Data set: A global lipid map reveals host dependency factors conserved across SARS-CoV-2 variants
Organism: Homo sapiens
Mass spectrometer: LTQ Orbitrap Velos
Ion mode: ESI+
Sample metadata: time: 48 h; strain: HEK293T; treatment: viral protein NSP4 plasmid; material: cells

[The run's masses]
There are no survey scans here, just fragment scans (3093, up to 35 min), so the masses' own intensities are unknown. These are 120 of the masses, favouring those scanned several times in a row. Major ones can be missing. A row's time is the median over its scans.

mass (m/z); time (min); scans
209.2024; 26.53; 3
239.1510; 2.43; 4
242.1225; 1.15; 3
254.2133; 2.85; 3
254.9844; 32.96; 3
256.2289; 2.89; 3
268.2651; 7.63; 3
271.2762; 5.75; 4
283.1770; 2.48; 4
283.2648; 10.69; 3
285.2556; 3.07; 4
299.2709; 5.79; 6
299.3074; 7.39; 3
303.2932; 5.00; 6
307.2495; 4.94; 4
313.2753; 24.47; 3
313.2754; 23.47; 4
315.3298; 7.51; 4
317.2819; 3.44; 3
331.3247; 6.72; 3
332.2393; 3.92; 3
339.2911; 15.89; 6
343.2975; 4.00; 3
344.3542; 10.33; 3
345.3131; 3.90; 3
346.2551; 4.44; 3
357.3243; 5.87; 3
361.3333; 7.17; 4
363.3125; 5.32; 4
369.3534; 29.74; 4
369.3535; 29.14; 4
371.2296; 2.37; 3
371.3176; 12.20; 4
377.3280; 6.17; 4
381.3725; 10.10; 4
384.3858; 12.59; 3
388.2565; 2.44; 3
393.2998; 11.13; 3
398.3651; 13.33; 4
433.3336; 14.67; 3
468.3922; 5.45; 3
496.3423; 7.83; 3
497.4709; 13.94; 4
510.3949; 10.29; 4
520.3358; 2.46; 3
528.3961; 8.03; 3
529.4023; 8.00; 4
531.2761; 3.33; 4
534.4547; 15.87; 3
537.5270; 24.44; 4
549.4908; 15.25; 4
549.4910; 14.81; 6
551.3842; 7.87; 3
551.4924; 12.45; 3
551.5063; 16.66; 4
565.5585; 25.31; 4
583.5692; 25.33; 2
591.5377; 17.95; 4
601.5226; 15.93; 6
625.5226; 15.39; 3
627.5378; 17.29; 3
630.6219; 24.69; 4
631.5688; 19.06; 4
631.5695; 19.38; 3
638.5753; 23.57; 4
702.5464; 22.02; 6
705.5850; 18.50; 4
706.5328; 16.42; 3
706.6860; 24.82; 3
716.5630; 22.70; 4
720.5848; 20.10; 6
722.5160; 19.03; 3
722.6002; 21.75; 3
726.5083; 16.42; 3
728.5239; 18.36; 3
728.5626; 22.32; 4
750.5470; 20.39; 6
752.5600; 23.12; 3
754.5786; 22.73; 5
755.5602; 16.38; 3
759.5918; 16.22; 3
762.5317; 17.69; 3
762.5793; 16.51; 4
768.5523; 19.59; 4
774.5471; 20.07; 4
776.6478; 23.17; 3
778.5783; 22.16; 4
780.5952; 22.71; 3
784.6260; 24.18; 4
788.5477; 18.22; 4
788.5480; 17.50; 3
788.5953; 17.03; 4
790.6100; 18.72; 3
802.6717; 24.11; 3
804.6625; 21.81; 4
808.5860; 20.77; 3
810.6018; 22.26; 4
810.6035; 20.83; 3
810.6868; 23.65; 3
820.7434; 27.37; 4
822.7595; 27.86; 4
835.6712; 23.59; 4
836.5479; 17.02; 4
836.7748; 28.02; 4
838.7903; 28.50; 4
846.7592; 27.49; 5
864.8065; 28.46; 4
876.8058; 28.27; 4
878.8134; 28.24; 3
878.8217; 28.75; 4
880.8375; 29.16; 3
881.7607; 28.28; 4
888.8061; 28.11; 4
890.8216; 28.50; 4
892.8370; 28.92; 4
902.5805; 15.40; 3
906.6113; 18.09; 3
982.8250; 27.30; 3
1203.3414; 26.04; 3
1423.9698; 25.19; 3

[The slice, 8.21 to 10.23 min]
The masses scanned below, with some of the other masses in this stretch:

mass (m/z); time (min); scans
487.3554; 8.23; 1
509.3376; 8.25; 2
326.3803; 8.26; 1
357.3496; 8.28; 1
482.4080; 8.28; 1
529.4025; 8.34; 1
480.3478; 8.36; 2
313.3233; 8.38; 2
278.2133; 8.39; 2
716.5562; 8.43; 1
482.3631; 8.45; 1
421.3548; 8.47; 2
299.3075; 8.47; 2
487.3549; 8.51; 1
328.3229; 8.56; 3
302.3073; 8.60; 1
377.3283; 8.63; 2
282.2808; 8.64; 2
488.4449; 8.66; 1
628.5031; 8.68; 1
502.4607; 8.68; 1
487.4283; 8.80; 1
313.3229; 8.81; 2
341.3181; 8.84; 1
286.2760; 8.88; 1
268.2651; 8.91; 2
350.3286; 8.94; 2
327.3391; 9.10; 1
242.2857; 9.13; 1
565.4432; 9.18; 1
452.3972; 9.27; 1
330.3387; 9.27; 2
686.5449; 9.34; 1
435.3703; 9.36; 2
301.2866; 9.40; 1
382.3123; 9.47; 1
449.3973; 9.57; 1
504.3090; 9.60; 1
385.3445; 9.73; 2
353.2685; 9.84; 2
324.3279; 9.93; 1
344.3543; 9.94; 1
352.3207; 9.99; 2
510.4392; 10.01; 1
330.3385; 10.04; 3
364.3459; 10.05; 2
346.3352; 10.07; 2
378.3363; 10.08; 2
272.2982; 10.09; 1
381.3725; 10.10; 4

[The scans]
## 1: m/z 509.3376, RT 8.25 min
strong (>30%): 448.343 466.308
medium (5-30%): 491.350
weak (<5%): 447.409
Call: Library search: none. Ranked ion formulas (unconfirmed): C24H50N2O7P+ 0.41.

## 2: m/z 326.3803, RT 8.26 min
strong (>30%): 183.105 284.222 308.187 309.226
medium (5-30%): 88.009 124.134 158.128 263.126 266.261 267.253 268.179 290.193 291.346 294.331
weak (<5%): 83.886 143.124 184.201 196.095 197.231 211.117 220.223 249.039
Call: Tentative composition C22H48N+. A better scan would help confirm this. Much of the strong signal is not assigned to this ion.

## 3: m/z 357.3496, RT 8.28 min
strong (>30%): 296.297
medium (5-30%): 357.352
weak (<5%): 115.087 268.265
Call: Ion C21H45N2O2+, likely [M+H]+ of C21H44N2O2; structure open. Estimated probability 0.85.
Possible structures for C21H44N2O2 [M+H]+ (probability):
  3-(hexadecanoylamino)-N,N-dimethylpropan-1-amine oxide, CCCCCCCCCCCCCCCC(=O)NCCC[N+](C)(C)[O-], p=0.15
  N-[3-(2-hydroxyethylamino)propyl]hexadecanamide, CCCCCCCCCCCCCCCC(=O)NCCCNCCO, p=0.07
  something else, p=0.78
Peak formulas, by exact mass:
  115.087: C5H11N2O+
  296.297: C19H38NO+ (loss of C2H7NO)
  357.352: precursor

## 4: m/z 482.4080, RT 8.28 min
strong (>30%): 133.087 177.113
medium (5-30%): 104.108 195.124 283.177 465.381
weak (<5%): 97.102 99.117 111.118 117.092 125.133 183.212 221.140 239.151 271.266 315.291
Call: Ion C25H56NO7+, likely [M+NH4]+ of C25H52O7; structure open. Estimated probability 0.86.
Possible structures for C25H52O7 [M+NH4]+ (probability):
  CCCCCCCCCCCCCOCCOCCOCCOCCOCCOCCO, p=0.20
  CCCCCCCCCCCC(C)OCCOCCOCCOCCOCCOCCO (in silico), p=0.08
  something else, p=0.72
Peak formulas, by exact mass:
  97.102: C7H13+
  111.118: C8H15+
  183.212: C13H27+
  195.124: C8H19O5+
  239.151: C10H23O6+
  283.177: C12H27O7+
  465.381: C25H53O7+ (loss of NH3)

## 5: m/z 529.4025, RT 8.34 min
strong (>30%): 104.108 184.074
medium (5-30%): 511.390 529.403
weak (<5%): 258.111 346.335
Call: The ion is best explained as C32H53N2O4+.
Peak formulas, by exact mass:
  104.108: C5H14NO+
  529.403: precursor

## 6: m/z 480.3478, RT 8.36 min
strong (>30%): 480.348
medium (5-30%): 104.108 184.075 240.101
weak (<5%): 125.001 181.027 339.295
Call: Ion C24H51NO6P+, likely [M+H]+ of C24H50NO6P; structure open. Estimated probability 0.96. Likely class: Glycerophospholipids.
Peak formulas, by exact mass:
  104.108: C5H14NO+
  125.001: C2H6O4P+
  181.027: C5H10O5P+
  184.075: C5H15NO4P+
  240.101: C8H19NO5P+
  480.348: precursor

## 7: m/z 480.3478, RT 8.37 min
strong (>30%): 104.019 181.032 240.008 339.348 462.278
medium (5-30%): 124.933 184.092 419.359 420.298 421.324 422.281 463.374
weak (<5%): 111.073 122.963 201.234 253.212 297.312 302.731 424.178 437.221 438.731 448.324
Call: Tentative composition C24H51NO6P+. Much of the strong signal is not assigned to this ion.

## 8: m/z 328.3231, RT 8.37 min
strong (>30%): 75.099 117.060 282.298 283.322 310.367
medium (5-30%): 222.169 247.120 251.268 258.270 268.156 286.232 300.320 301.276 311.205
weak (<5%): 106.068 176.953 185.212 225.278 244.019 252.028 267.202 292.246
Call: Tentative composition C20H42NO2+. Much of the strong signal is not assigned to this ion.

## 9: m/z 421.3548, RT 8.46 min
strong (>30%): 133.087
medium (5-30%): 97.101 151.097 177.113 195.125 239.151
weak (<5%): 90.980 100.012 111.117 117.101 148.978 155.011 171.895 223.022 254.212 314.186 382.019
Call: Ion C23H49O6+, likely [M+H]+ of C23H48O6; structure open. Estimated probability 0.96. Likely class: Organooxygen compounds.
Possible structures for C23H48O6 [M+H]+ (probability):
  2-[2-[2-[2-(2-tridecoxyethoxy)ethoxy]ethoxy]ethoxy]ethanol, CCCCCCCCCCCCCOCCOCCOCCOCCOCCO, p=0.23
  CC(C)CCCCCCCCCCOCCOCCOCCOCCOCCO, p=0.12
  something else, p=0.65
Peak formulas, by exact mass:
  97.101: C7H13+
  111.117: C8H15+
  151.097: C6H15O4+
  195.125: C8H19O5+
  239.151: C10H23O6+

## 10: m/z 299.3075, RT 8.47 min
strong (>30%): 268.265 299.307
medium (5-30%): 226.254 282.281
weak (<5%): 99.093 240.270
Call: Ion C18H39N2O+, likely [M+H]+ of C18H38N2O; structure open. Estimated probability 0.98.
Possible structures for C18H38N2O [M+H]+ (probability):
  N-[3-(methylamino)propyl]tetradecanamide, CCCCCCCCCCCCCC(=O)NCCCNC, p=0.11
  something else, p=0.89
Peak formulas, by exact mass:
  226.254: C15H32N+ (loss of C3H7NO)
  268.265: C17H34NO+ (loss of CH5N)
  282.281: C18H36NO+ (loss of NH3)
  299.307: precursor

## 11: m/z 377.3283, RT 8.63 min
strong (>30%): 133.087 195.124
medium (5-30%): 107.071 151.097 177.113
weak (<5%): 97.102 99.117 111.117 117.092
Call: Ion C21H45O5+, likely [M+H]+ of C21H44O5; structure open. Estimated probability 0.99. Likely class: Organooxygen compounds.
Peak formulas, by exact mass:
  97.102: C7H13+
  107.071: C4H11O3+
  111.117: C8H15+
  151.097: C6H15O4+
  195.124: C8H19O5+

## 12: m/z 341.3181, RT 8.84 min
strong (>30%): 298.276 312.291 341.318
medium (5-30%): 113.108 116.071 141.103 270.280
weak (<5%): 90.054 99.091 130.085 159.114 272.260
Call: Tentative composition C20H41N2O2+. Estimated probability 0.88.
Peak formulas, by exact mass:
  113.108: C6H13N2+
  116.071: C5H10NO2+
  141.103: C7H13N2O+
  159.114: C7H15N2O2+
  270.280: C17H36NO+ (loss of C3H5NO)
  298.276: C18H36NO2+ (loss of C2H5N)
  312.291: C19H38NO2+ (loss of CH3N)
  341.318: precursor

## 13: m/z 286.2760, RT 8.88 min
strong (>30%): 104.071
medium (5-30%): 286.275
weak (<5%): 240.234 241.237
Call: Ion formula C17H36NO2+; adduct and structure open. Estimated probability 0.92.
Peak formulas, by exact mass:
  104.071: C4H10NO2+
  286.275: precursor

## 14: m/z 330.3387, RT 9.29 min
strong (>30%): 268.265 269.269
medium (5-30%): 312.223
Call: Ion formula C20H44NO2+; adduct and structure open. Estimated probability 0.98.
Peak formulas, by exact mass:
  268.265: C17H34NO+

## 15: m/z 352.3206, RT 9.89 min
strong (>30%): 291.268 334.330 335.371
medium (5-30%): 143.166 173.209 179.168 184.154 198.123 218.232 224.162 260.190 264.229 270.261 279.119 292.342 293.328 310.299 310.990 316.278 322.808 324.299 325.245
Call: Tentative composition C20H43NNaO2+. This ion alone may not settle the call. Much of the strong signal is not assigned to this ion.

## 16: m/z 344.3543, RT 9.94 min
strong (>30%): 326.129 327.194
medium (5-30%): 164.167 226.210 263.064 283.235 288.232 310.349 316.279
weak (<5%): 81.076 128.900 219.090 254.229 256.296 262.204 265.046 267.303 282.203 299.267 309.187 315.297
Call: Tentative composition C21H46NO2+. Much of the strong signal is not assigned to this ion.

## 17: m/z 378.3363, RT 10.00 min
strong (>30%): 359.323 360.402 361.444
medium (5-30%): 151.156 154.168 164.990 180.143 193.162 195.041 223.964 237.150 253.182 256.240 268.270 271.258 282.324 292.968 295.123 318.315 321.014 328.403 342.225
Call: Tentative composition C22H45NNaO2+. This ion alone may not settle the call. Much of the strong signal is not assigned to this ion.

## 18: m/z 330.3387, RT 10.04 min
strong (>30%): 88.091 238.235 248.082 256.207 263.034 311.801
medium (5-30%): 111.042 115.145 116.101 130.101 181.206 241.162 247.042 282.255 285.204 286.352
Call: Tentative composition C20H44NO2+. Much of the strong signal is not assigned to this ion.

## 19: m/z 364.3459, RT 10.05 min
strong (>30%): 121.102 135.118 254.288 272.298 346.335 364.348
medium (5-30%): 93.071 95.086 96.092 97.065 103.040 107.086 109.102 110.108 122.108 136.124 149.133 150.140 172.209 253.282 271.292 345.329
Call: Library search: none. No formula scored well. Mass differences fit H2O to 346.335. Small ions: 149.133 C11H17+, 135.118 C10H15+, 121.102 C9H13+, 109.102 C8H13+, 107.086 C8H11+, 103.040 C4H7O3+, 97.065 C6H9O+, 95.086 C7H11+, 93.071 C7H9+.

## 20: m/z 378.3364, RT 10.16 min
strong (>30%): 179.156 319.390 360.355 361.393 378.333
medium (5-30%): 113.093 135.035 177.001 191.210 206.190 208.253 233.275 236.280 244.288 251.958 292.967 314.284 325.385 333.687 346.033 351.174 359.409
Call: Ion formula C22H45NNaO2+; adduct and structure open. This ion alone may not settle the call. Much of the strong signal is not assigned to this ion.

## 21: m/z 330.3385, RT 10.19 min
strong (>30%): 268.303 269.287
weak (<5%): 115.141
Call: Ion formula C20H44NO2+; adduct and structure open. A better scan would help confirm this. Much of the strong signal is not assigned to this ion.

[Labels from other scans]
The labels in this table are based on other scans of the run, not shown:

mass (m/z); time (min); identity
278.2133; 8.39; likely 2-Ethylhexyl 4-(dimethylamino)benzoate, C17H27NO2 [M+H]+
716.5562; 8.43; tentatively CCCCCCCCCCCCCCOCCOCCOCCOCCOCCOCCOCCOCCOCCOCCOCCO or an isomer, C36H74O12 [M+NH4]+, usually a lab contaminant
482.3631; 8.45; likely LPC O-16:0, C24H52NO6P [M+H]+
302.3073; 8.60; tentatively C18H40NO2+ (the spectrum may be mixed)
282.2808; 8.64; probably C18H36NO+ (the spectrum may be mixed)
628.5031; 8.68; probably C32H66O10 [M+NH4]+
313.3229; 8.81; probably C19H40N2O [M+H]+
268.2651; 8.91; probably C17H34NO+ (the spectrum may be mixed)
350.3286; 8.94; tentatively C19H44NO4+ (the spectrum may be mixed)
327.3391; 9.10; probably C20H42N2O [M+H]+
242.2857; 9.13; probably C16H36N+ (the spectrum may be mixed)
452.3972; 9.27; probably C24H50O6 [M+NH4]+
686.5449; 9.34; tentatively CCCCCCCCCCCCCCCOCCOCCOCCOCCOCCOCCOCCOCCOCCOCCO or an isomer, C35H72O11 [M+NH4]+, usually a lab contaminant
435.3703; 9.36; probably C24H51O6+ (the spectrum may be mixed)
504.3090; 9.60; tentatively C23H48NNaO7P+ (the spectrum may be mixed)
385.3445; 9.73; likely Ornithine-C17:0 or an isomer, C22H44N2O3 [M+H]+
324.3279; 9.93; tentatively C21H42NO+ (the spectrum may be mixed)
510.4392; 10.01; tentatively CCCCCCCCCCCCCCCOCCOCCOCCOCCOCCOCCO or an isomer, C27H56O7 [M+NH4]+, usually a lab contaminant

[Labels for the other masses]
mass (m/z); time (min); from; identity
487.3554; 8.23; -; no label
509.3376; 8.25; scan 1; no label
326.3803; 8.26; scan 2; tentatively C22H48N+ (the spectrum may be mixed)
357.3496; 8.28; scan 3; probably C21H44N2O2 [M+H]+
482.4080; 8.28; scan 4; probably C25H52O7 [M+NH4]+
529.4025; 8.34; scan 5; C32H53N2O4+
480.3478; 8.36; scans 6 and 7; probably C24H50NO6P [M+H]+
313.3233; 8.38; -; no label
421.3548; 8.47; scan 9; probably C23H48O6 [M+H]+
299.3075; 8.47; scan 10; probably C18H38N2O [M+H]+
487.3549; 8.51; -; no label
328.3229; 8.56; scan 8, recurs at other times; tentatively C20H42NO2+ (the spectrum may be mixed) (perhaps background, or a peak's tail)
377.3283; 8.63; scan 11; probably C21H44O5 [M+H]+
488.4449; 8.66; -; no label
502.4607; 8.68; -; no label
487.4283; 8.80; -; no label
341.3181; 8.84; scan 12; tentatively C20H41N2O2+
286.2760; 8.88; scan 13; C17H36NO2+
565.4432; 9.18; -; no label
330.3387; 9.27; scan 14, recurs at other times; C20H44NO2+ (perhaps background, or a peak's tail)
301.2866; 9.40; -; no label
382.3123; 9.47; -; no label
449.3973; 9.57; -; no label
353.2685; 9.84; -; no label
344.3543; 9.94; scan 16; tentatively C21H46NO2+ (the spectrum may be mixed)
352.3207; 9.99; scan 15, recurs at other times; tentatively C20H43NNaO2+ (the spectrum may be mixed) (perhaps background, or a peak's tail)
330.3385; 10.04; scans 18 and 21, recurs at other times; tentatively C20H44NO2+ (the spectrum may be mixed) (perhaps background, or a peak's tail)
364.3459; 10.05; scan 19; no label
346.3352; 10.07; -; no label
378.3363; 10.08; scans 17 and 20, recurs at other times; tentatively C22H45NNaO2+ (the spectrum may be mixed) (perhaps background, or a peak's tail)
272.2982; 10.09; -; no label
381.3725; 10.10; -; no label